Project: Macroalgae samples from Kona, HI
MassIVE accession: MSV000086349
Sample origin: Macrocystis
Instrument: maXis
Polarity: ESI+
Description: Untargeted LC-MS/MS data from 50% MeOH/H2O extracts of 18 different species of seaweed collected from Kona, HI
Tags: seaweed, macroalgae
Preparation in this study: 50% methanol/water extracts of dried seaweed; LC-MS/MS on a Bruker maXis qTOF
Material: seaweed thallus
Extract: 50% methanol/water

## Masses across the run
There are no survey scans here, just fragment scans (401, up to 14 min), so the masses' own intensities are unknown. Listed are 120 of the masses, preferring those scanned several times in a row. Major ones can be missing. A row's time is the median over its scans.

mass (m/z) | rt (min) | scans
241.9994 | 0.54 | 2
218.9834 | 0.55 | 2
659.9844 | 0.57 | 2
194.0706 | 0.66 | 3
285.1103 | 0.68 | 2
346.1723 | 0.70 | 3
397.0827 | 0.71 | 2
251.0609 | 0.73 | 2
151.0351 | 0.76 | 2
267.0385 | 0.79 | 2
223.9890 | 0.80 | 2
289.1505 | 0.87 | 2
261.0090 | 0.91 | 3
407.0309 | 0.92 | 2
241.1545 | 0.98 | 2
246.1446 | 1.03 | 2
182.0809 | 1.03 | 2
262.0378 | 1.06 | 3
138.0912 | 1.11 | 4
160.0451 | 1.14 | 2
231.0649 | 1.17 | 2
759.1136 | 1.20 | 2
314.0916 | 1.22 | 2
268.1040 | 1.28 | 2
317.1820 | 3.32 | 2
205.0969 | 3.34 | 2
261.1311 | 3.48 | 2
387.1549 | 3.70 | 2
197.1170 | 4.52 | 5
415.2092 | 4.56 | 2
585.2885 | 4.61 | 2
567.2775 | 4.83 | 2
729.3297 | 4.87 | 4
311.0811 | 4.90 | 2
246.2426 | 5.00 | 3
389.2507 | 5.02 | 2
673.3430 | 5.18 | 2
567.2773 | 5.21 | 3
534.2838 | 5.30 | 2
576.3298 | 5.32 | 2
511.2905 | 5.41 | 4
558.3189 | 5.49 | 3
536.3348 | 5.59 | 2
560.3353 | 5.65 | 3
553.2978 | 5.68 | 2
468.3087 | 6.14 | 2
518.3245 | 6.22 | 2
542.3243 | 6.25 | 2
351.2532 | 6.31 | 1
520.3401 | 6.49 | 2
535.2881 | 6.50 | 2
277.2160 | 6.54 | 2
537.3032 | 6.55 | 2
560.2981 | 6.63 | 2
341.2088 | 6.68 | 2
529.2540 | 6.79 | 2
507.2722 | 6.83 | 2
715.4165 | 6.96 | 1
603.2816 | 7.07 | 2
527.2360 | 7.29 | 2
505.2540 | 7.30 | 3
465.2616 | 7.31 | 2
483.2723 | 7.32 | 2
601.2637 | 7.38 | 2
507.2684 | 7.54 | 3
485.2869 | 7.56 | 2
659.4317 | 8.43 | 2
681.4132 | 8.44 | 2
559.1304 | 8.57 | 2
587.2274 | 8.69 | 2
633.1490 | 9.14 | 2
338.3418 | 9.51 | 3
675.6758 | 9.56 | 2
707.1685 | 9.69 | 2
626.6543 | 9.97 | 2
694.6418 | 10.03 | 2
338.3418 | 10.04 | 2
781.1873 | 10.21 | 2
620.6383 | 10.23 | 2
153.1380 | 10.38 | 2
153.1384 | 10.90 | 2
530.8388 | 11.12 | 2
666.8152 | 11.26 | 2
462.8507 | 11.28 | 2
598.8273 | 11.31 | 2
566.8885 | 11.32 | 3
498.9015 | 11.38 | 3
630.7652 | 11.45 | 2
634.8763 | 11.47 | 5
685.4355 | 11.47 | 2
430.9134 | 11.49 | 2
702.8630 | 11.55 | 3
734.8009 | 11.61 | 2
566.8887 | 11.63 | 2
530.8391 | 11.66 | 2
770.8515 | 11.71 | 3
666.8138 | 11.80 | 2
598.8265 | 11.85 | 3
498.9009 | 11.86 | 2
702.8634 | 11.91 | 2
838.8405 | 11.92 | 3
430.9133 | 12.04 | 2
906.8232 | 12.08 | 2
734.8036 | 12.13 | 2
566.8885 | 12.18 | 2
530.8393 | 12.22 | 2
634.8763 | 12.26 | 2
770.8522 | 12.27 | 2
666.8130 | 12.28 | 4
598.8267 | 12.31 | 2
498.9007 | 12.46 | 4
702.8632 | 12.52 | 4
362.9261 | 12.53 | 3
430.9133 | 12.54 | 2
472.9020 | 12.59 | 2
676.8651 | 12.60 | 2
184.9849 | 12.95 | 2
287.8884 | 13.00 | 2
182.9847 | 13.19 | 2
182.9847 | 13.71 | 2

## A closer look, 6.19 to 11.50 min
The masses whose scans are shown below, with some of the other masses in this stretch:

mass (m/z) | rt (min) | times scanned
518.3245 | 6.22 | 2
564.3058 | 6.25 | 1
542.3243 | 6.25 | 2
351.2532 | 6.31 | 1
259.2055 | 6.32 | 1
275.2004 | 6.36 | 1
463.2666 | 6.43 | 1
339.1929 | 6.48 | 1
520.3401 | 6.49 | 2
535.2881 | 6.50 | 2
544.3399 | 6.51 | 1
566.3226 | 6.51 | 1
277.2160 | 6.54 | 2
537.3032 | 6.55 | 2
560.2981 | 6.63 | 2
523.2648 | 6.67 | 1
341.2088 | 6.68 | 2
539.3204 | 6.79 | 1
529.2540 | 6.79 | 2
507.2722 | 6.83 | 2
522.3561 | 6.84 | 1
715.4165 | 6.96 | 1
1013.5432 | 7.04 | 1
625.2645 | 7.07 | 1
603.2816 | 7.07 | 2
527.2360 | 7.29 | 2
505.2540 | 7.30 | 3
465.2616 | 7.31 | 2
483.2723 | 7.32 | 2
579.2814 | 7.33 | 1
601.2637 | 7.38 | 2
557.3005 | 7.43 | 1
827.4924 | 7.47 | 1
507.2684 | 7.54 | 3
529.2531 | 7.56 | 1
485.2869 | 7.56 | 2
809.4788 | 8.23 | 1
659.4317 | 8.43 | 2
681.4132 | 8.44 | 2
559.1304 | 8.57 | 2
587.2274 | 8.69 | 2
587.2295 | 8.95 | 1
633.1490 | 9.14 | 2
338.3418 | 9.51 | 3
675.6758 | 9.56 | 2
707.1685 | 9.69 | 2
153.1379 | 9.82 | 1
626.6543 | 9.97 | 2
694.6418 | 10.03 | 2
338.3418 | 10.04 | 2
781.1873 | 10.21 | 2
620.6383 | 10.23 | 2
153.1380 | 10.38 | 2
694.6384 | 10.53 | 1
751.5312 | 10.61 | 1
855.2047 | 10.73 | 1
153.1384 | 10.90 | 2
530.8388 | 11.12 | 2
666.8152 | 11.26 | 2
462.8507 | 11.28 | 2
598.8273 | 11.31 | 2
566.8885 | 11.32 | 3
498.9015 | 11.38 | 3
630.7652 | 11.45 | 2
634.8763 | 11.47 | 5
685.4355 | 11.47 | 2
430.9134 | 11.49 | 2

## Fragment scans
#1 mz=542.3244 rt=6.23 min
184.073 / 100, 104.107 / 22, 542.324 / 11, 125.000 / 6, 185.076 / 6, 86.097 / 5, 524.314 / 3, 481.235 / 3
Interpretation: [M+H]+ of LPC 20:5, C28H48NO7P (rule-based lipid annotation).
Annotated peaks:
  542.324 C28H49NO7P+ precursor
  184.073 C5H15NO4P+
  125.000 C2H6O4P+
  104.107 C5H14NO+
  86.097 C5H12N+

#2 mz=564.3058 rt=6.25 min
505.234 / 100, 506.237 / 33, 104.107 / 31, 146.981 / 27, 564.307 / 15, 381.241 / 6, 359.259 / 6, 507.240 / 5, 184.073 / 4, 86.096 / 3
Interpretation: Appears at about the same time as scan 1, and the two masses fit one molecule, C28H48NO7P, as [M+H]+ there and [M+Na]+ here. Probably LPC 20:5, C28H48NO7P, as [M+Na]+. (p = 0.73).
Annotated peaks:
  564.307 C28H48NNaO7P+ precursor
  505.234 C25H39NaO7P+ loss of C3H9N
  359.259 C23H35O3+
  146.981 C2H5NaO4P+
  104.107 C5H14NO+

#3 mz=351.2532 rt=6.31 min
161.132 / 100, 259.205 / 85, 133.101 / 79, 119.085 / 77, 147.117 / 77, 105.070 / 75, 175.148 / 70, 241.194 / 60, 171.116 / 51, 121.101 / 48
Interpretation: Likely formula C21H34O4 ([M+H]+, ion C21H35O4+). (p = 0.92).
Annotated peaks:
  259.205 C18H27O+ loss of C3H8O3
  241.194 C18H25+
  175.148 C13H19+
  171.116 C13H15+
  161.132 C12H17+
  147.117 C11H15+
  133.101 C10H13+
  121.101 C9H13+
  119.085 C9H11+
  105.070 C8H9+

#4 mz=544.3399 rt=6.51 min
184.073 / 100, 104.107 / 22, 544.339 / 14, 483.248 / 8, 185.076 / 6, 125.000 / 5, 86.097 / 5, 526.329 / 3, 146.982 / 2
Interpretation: Probably LPC 20:4, C28H50NO7P, as [M+H]+. (p = 0.89).
Annotated peaks:
  544.339 C28H51NO7P+ precursor
  184.073 C5H15NO4P+
  125.000 C2H6O4P+
  104.107 C5H14NO+
  86.097 C5H12N+

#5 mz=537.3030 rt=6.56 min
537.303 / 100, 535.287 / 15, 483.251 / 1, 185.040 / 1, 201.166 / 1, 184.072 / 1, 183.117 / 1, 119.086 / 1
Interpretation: Not annotated.

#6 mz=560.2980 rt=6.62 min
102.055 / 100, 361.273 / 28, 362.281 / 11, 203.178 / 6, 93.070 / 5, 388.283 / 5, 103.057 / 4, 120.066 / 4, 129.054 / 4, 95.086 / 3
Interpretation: Likely formula C27H46NO9P ([M+H]+, ion C27H47NO9P+). (p = 0.85).
Annotated peaks:
  388.283 C24H38NO3+
  362.281 C19H41NO3P+
  361.273 C23H37O3+
  102.055 C4H8NO2+
  93.070 C7H9+
Chance of each structure for C27H46NO9P [M+H]+:
  CCCCCC=CCC=CCC=CCC=CCCCC(=O)OC(CO)COP(=O)(O)OCCNCC(=O)O (in silico): 5%
  CCCCCC=CCC=CCC=CCC=CCCCC(=O)OC(CO)COP(=O)(O)OCC(N)C(=O)OC (in silico): 5%
  none of these: 90%

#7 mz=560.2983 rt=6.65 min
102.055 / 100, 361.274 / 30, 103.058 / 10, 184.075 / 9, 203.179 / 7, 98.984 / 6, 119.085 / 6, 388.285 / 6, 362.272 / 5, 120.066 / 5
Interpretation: Likely formula C27H46NO9P ([M+H]+, ion C27H47NO9P+). (p = 0.86).
Annotated peaks:
  388.285 C24H38NO3+
  361.274 C23H37O3+
  203.179 C15H23+
  184.075 C12H10NO+
  120.066 C4H10NO3+
  119.085 C9H11+
  102.055 C4H8NO2+
  98.984 H4O4P+
Chance of each structure for C27H46NO9P [M+H]+:
  CCCCCC=CCC=CCC=CCC=CCCCC(=O)OC(CO)COP(=O)(O)OCCNCC(=O)O (in silico): 5%
  CCCCCC=CCC=CCC=CCC=CCCCC(=O)OC(CO)COP(=O)(O)OCC(N)C(=O)OC (in silico): 5%
  none of these: 90%

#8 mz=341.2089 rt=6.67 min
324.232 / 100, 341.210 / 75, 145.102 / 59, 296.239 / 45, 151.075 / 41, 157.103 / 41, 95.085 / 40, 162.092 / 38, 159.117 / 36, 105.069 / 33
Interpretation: Best ion formula, uncertain: C20H30NaO3+. Much of the strong signal is not assigned to this ion.

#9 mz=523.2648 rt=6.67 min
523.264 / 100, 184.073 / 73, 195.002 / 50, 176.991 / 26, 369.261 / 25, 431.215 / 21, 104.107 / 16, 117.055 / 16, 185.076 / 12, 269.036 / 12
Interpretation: Small ions: 117.055 C5H9O3+, 104.107 C5H14NO+.

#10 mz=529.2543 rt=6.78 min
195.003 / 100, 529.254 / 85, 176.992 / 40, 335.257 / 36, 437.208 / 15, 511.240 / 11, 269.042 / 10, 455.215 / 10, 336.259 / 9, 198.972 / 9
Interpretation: A weak lead: LPG 18:3, C24H43O9P, [M+Na]+. (p = 0.53).
Annotated peaks:
  529.254 C24H43NaO9P+ precursor
  455.215 C21H37NaO7P+ loss of C3H6O2
  195.003 C3H9NaO6P+
  176.992 C3H7NaO5P+

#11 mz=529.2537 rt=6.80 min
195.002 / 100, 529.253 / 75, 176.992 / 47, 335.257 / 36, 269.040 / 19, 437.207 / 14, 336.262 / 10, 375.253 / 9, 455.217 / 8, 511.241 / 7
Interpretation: A weak lead: LPG 18:3, C24H43O9P, [M+Na]+. (p = 0.53).
Annotated peaks:
  529.253 C24H43NaO9P+ precursor
  511.241 C24H41NaO8P+ loss of H2O
  375.253 C23H35O4+
  335.257 C21H35O3+
  269.040 C6H15NaO8P+
  195.002 C3H9NaO6P+
  176.992 C3H7NaO5P+

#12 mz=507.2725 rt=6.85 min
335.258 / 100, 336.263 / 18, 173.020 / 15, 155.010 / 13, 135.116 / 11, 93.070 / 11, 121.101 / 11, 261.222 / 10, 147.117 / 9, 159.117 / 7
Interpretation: Elutes with scan 10, and together they fit one molecule, C24H43O9P, as [M+Na]+ there and [M+H]+ here. Probably LPG 18:3, C24H43O9P, as [M+H]+. (p = 0.74).
Annotated peaks:
  335.258 C21H35O3+
  261.222 C18H29O+
  173.020 C3H10O6P+
  159.117 C12H15+
  155.010 C3H8O5P+
  147.117 C11H15+
  135.116 C10H15+
  121.101 C9H13+
  93.070 C7H9+

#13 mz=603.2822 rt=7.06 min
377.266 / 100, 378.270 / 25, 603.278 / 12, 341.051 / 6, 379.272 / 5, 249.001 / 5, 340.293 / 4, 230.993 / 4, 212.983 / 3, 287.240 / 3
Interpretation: Probably SQMG 18:2, C27H48O11S, as [M+Na]+. (p = 0.78).
Annotated peaks:
  603.278 C27H48NaO11S+ precursor
  377.266 C21H38NaO4+
  341.051 C9H18NaO10S+

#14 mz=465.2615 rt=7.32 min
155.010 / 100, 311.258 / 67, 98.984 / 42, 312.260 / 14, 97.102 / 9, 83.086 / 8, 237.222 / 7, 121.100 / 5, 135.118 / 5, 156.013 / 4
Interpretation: A weak lead: LPG 16:1, C22H43O9P, [M+H-H2O]+. (p = 0.66).
Annotated peaks:
  311.258 C19H35O3+
  237.222 C16H29O+
  155.010 C3H8O5P+
  121.100 C9H13+
  98.984 H4O4P+
  97.102 C7H13+
  83.086 C6H11+

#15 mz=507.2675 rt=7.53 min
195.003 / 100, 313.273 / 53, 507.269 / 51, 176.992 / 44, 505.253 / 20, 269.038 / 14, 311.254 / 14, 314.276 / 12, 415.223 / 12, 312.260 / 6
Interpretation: Probably LPG 16:0, C22H45O9P, as [M+Na]+. (p = 0.81).
Annotated peaks:
  507.269 C22H45NaO9P+ precursor
  313.273 C19H37O3+
  311.254 C17H36NaO3+
  195.003 C3H9NaO6P+
  176.992 C3H7NaO5P+

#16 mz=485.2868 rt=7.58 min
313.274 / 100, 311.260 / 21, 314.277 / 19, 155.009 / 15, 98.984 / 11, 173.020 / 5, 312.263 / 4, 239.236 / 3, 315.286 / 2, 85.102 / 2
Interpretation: Elutes with scan 15, and the two masses fit one molecule, C22H45O9P, as [M+Na]+ there and [M+H]+ here. A weak lead: LPG 16:0, C22H45O9P, [M+H]+. A better scan would help confirm this. (p = 0.66).
Annotated peaks:
  313.274 C19H37O3+
  173.020 C3H10O6P+
  98.984 H4O4P+

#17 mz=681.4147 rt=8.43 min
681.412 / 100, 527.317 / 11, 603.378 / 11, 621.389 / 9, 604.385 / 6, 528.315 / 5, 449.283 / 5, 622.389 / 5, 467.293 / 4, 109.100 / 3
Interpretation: [M+Na]+ of C42H58O6, probably Fucoxanthin, CC(=O)OC1CC(C)(C)C(=C=CC(C)=CC=CC(C)=CC=CC=C(C)C=CC=C(C)C(=O)CC23OC2(C)CC(O)CC3(C)C)C(C)(O)C1. (p = 0.80).
Annotated peaks:
  681.412 C42H58NaO6+ precursor
  621.389 C40H54NaO4+ loss of C2H4O2
  603.378 C40H52NaO3+ loss of C2H6O3
  527.317 C35H43O4+
  449.283 C33H37O+
Chance of each structure for C42H58O6 [M+Na]+:
  Fucoxanthin, CC(=O)OC1CC(C)(C)C(=C=CC(C)=CC=CC(C)=CC=CC=C(C)C=CC=C(C)C(=O)CC23OC2(C)CC(O)CC3(C)C)C(C)(O)C1: 80%
  CC(=O)OC1CC(C)(C)C2(C=CC(C)=CC=CC(C)=CC=CC=C(C)C=CC=C(C)C(=O)CC34OC3(C)CC(O)CC4(C)C)OC2(C)C1: 3%
  none of these: 17%

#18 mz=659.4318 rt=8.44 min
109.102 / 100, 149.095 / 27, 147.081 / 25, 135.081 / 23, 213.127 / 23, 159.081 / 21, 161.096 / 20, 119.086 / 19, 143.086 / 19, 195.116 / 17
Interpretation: Appears at about the same time as scan 17, and the two masses fit one molecule, C42H58O6, as [M+Na]+ there and [M+H]+ here. [M+H]+, C42H58O6, CC(=O)OC1CC(C)(C)C(=C=CC(C)=CC=CC(C)=CC=CC=C(C)C=CC=C(C)C(=O)CC23OC2(C)CC(O)CC3(C)C)C(C)(O)C1, Fucoxanthin [level 2] Stereochemistry is not determined.
Annotated peaks:
  213.127 C15H17O+
  195.116 C15H15+
  161.096 C11H13O+
  149.095 C10H13O+
  147.081 C10H11O+
  143.086 C11H11+
  135.081 C9H11O+
  119.086 C9H11+
  109.102 C8H13+

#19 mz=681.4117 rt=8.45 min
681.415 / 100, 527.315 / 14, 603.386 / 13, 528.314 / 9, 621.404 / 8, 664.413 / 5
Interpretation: Ion formula C42H58NaO6+; adduct and structure open. A better scan would help confirm this.

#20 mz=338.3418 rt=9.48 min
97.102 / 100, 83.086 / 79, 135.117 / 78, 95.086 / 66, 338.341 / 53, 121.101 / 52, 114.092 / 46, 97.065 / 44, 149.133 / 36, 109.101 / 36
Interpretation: Likely formula C22H43NO ([M+H]+, ion C22H44NO+). (p = 0.96).
Annotated peaks:
  338.341 C22H44NO+ precursor
  149.133 C11H17+
  135.117 C10H15+
  121.101 C9H13+
  114.092 C6H12NO+
  109.101 C8H13+
  97.102 C7H13+
  97.065 C6H9O+
  95.086 C7H11+
  83.086 C6H11+

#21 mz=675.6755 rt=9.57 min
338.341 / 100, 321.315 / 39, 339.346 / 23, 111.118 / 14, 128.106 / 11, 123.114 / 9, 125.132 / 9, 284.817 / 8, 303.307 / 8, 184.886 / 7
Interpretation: Comes out with scan 20, and together they fit one molecule, C22H43NO, as [M+H]+ there and [2M+H]+ here. A weak lead: FA 22:1 amide, C22H43NO, [2M+H]+. This ion alone may not settle the call. (p = 0.87).
Annotated peaks:
  338.341 C22H44NO+
  321.315 C22H41O+
  128.106 C7H14NO+
  125.132 C9H17+

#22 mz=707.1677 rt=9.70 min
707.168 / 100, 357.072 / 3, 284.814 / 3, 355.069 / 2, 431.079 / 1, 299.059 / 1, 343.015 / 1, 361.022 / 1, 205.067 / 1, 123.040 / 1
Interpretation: Likely siloxane background ion. A better scan would help confirm this. (p = 0.93)

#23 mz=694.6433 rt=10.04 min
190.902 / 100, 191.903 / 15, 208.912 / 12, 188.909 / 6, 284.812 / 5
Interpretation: Likely inorganic or metal-containing ion. (p = 0.80)

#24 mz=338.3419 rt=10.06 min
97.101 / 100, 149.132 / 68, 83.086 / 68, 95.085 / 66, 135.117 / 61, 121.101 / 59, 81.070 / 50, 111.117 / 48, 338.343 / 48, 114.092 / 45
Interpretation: Likely formula C22H43NO ([M+H]+, ion C22H44NO+). (p = 0.95). Likely class: Fatty Acyls.
Annotated peaks:
  338.343 C22H44NO+ precursor
  149.132 C11H17+
  135.117 C10H15+
  121.101 C9H13+
  114.092 C6H12NO+
  111.117 C8H15+
  97.101 C7H13+
  95.085 C7H11+
  83.086 C6H11+
  81.070 C6H9+

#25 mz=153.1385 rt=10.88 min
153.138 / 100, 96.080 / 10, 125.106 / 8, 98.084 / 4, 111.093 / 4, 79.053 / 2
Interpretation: Ion formula C9H17N2+; adduct and structure open. A better scan would help confirm this. (p = 0.98).
Annotated peaks:
  153.138 C9H17N2+ precursor
  125.106 C7H13N2+ loss of C2H4
  96.080 C6H10N+ loss of C3H7N

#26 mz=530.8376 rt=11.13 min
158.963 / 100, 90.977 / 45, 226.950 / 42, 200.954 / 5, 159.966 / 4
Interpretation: Probably not a sample metabolite as such: salt cluster ion, C5H9O12Cl2Na7K+. (p = 0.85)

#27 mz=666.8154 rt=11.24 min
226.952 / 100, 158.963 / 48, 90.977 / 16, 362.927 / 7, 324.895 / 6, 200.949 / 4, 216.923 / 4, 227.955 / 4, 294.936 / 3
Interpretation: Likely inorganic or metal-containing ion. (p = 0.80)

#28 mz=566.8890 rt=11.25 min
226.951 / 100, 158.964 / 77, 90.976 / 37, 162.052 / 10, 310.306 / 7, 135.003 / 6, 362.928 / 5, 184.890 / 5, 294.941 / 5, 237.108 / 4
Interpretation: Likely salt cluster ion. (p = 0.80)

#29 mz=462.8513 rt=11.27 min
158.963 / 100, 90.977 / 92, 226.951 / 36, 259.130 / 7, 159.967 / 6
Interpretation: Probably not a sample metabolite as such: salt cluster ion, C4H8O10Cl2Na6K+. (p = 0.87)

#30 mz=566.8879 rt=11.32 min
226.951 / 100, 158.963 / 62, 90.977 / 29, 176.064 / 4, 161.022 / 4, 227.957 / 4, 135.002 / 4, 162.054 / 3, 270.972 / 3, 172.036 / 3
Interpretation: Likely salt cluster ion. (p = 0.80)

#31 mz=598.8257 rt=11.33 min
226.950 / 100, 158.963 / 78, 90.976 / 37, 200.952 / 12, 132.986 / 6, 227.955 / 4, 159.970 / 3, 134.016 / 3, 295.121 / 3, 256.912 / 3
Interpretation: Likely inorganic or metal-containing ion. (p = 0.80)

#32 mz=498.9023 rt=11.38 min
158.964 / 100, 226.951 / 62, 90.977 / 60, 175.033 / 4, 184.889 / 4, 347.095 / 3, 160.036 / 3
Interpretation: Likely salt cluster ion. (p = 0.96)

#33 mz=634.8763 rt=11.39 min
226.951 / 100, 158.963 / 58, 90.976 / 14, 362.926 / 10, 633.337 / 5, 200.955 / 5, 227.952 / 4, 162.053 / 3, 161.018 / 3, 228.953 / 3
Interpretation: Likely salt cluster ion. (p = 0.80)

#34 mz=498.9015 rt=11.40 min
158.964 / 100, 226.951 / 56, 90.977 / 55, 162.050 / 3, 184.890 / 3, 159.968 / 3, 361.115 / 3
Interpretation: Likely salt cluster ion. (p = 0.96)

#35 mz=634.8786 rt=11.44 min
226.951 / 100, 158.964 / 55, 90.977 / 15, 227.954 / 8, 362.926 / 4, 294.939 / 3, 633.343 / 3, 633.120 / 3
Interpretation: Likely salt cluster ion. (p = 0.80)

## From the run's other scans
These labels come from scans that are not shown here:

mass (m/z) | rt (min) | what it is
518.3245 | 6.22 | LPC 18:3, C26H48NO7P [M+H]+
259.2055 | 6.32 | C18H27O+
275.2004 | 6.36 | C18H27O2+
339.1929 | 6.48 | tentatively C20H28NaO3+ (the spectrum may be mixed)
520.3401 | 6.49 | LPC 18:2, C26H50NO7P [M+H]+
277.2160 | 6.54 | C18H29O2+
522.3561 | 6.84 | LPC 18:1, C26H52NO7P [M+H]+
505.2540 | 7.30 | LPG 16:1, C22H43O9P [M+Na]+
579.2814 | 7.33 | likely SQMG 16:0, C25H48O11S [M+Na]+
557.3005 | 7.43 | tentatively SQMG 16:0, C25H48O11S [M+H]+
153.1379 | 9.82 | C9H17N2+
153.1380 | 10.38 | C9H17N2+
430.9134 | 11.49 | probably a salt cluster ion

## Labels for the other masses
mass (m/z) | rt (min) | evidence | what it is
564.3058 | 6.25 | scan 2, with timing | probably [M+Na]+ of the molecule that gives 542.3243 (LPC 20:5)
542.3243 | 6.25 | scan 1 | LPC 20:5, C28H48NO7P [M+H]+
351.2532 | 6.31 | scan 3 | probably C21H34O4 [M+H]+
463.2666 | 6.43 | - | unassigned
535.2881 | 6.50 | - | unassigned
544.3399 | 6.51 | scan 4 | likely LPC 20:4, C28H50NO7P [M+H]+
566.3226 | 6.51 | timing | probably [M+Na]+ of the molecule that gives 544.3399 (likely LPC 20:4)
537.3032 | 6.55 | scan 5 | unassigned
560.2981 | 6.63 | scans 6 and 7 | probably C27H46NO9P [M+H]+
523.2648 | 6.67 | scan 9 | unassigned
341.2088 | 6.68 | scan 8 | tentatively C20H30NaO3+ (the spectrum may be mixed)
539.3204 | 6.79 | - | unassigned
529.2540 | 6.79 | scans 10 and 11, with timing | probably [M+Na]+ of the molecule that gives 507.2722 (likely LPG 18:3)
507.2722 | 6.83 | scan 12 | likely LPG 18:3, C24H43O9P [M+H]+
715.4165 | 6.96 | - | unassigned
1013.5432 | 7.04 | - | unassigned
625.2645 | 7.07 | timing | probably [M+2Na-H]+ of the molecule that gives 603.2816 (likely SQMG 18:2)
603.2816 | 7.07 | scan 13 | likely SQMG 18:2, C27H48O11S [M+Na]+
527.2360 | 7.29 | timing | probably [M+2Na-H]+ of the molecule that gives 505.2540 (LPG 16:1)
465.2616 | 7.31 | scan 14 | tentatively LPG 16:1, C22H43O9P [M+H-H2O]+
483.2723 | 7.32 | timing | probably [M+H]+ of the molecule that gives 505.2540 (LPG 16:1)
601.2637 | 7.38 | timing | probably [M+2Na-H]+ of the molecule that gives 579.2814 (likely SQMG 16:0)
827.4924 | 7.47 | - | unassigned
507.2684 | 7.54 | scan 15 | likely LPG 16:0, C22H45O9P [M+Na]+
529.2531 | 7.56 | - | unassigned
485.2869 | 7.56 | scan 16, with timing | probably [M+H]+ of the molecule that gives 507.2684 (likely LPG 16:0)
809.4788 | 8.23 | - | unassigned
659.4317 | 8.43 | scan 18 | putatively Fucoxanthin, C42H58O6 [M+H]+
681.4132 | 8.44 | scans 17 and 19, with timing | probably [M+Na]+ of the molecule that gives 659.4317 (putatively Fucoxanthin)
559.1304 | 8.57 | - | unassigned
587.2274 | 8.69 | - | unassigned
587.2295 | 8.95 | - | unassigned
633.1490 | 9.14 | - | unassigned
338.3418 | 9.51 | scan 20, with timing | probably [M+H]+ of the molecule that gives 675.6758 (tentatively FA 22:1 amide), usually a lab contaminant
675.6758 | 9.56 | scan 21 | tentatively FA 22:1 amide, C22H43NO [2M+H]+, usually a lab contaminant
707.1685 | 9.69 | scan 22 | probably a siloxane background ion
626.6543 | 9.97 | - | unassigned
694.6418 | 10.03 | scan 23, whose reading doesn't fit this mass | unassigned
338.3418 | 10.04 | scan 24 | probably C22H43NO [M+H]+
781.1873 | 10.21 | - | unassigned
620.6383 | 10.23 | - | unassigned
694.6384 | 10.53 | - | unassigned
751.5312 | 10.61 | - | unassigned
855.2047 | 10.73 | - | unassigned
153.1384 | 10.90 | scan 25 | probably C9H17N2+
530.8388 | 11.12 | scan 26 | probably a salt cluster ion
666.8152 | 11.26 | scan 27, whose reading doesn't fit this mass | unassigned
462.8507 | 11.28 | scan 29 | probably a salt cluster ion
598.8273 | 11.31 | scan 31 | probably an inorganic or metal-containing ion
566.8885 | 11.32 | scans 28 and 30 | probably a salt cluster ion
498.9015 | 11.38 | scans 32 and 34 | probably a salt cluster ion
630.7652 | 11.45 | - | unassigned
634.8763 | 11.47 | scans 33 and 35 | probably a salt cluster ion
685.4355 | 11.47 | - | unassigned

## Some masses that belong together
- At 6.25 min, 2 masses probably come from one molecule, LPC 20:5 (C28H48NO7P): 542.3243 [M+H]+ and 564.3058 [M+Na]+.
- At 6.51 min, 2 masses probably come from one molecule, likely LPC 20:4 (C28H50NO7P): 544.3399 [M+H]+ and 566.3226 [M+Na]+.
- At 6.83 min, 2 masses probably come from one molecule, likely LPG 18:3 (C24H43O9P): 507.2722 [M+H]+ and 529.2540 [M+Na]+.
- At 7.07 min, 2 masses probably come from one molecule, likely SQMG 18:2 (C27H48O11S): 603.2816 [M+Na]+ and 625.2645 [M+2Na-H]+.
- At 7.30 min, 3 masses probably come from one molecule, LPG 16:1 (C22H43O9P): 505.2540 [M+Na]+, 483.2723 [M+H]+ and 527.2360 [M+2Na-H]+.
- At 7.33 min, 2 masses probably come from one molecule, likely SQMG 16:0 (C25H48O11S): 579.2814 [M+Na]+ and 601.2637 [M+2Na-H]+.
- At 7.54 min, 2 masses probably come from one molecule, likely LPG 16:0 (C22H45O9P): 507.2684 [M+Na]+ and 485.2869 [M+H]+.
- At 8.43 min, 2 masses probably come from one molecule, putatively Fucoxanthin (C42H58O6): 659.4317 [M+H]+ and 681.4132 [M+Na]+.
- At 9.56 min, 2 masses probably come from one molecule, tentatively FA 22:1 amide (C22H43NO), usually a lab contaminant: 675.6758 [2M+H]+ and 338.3418 [M+H]+.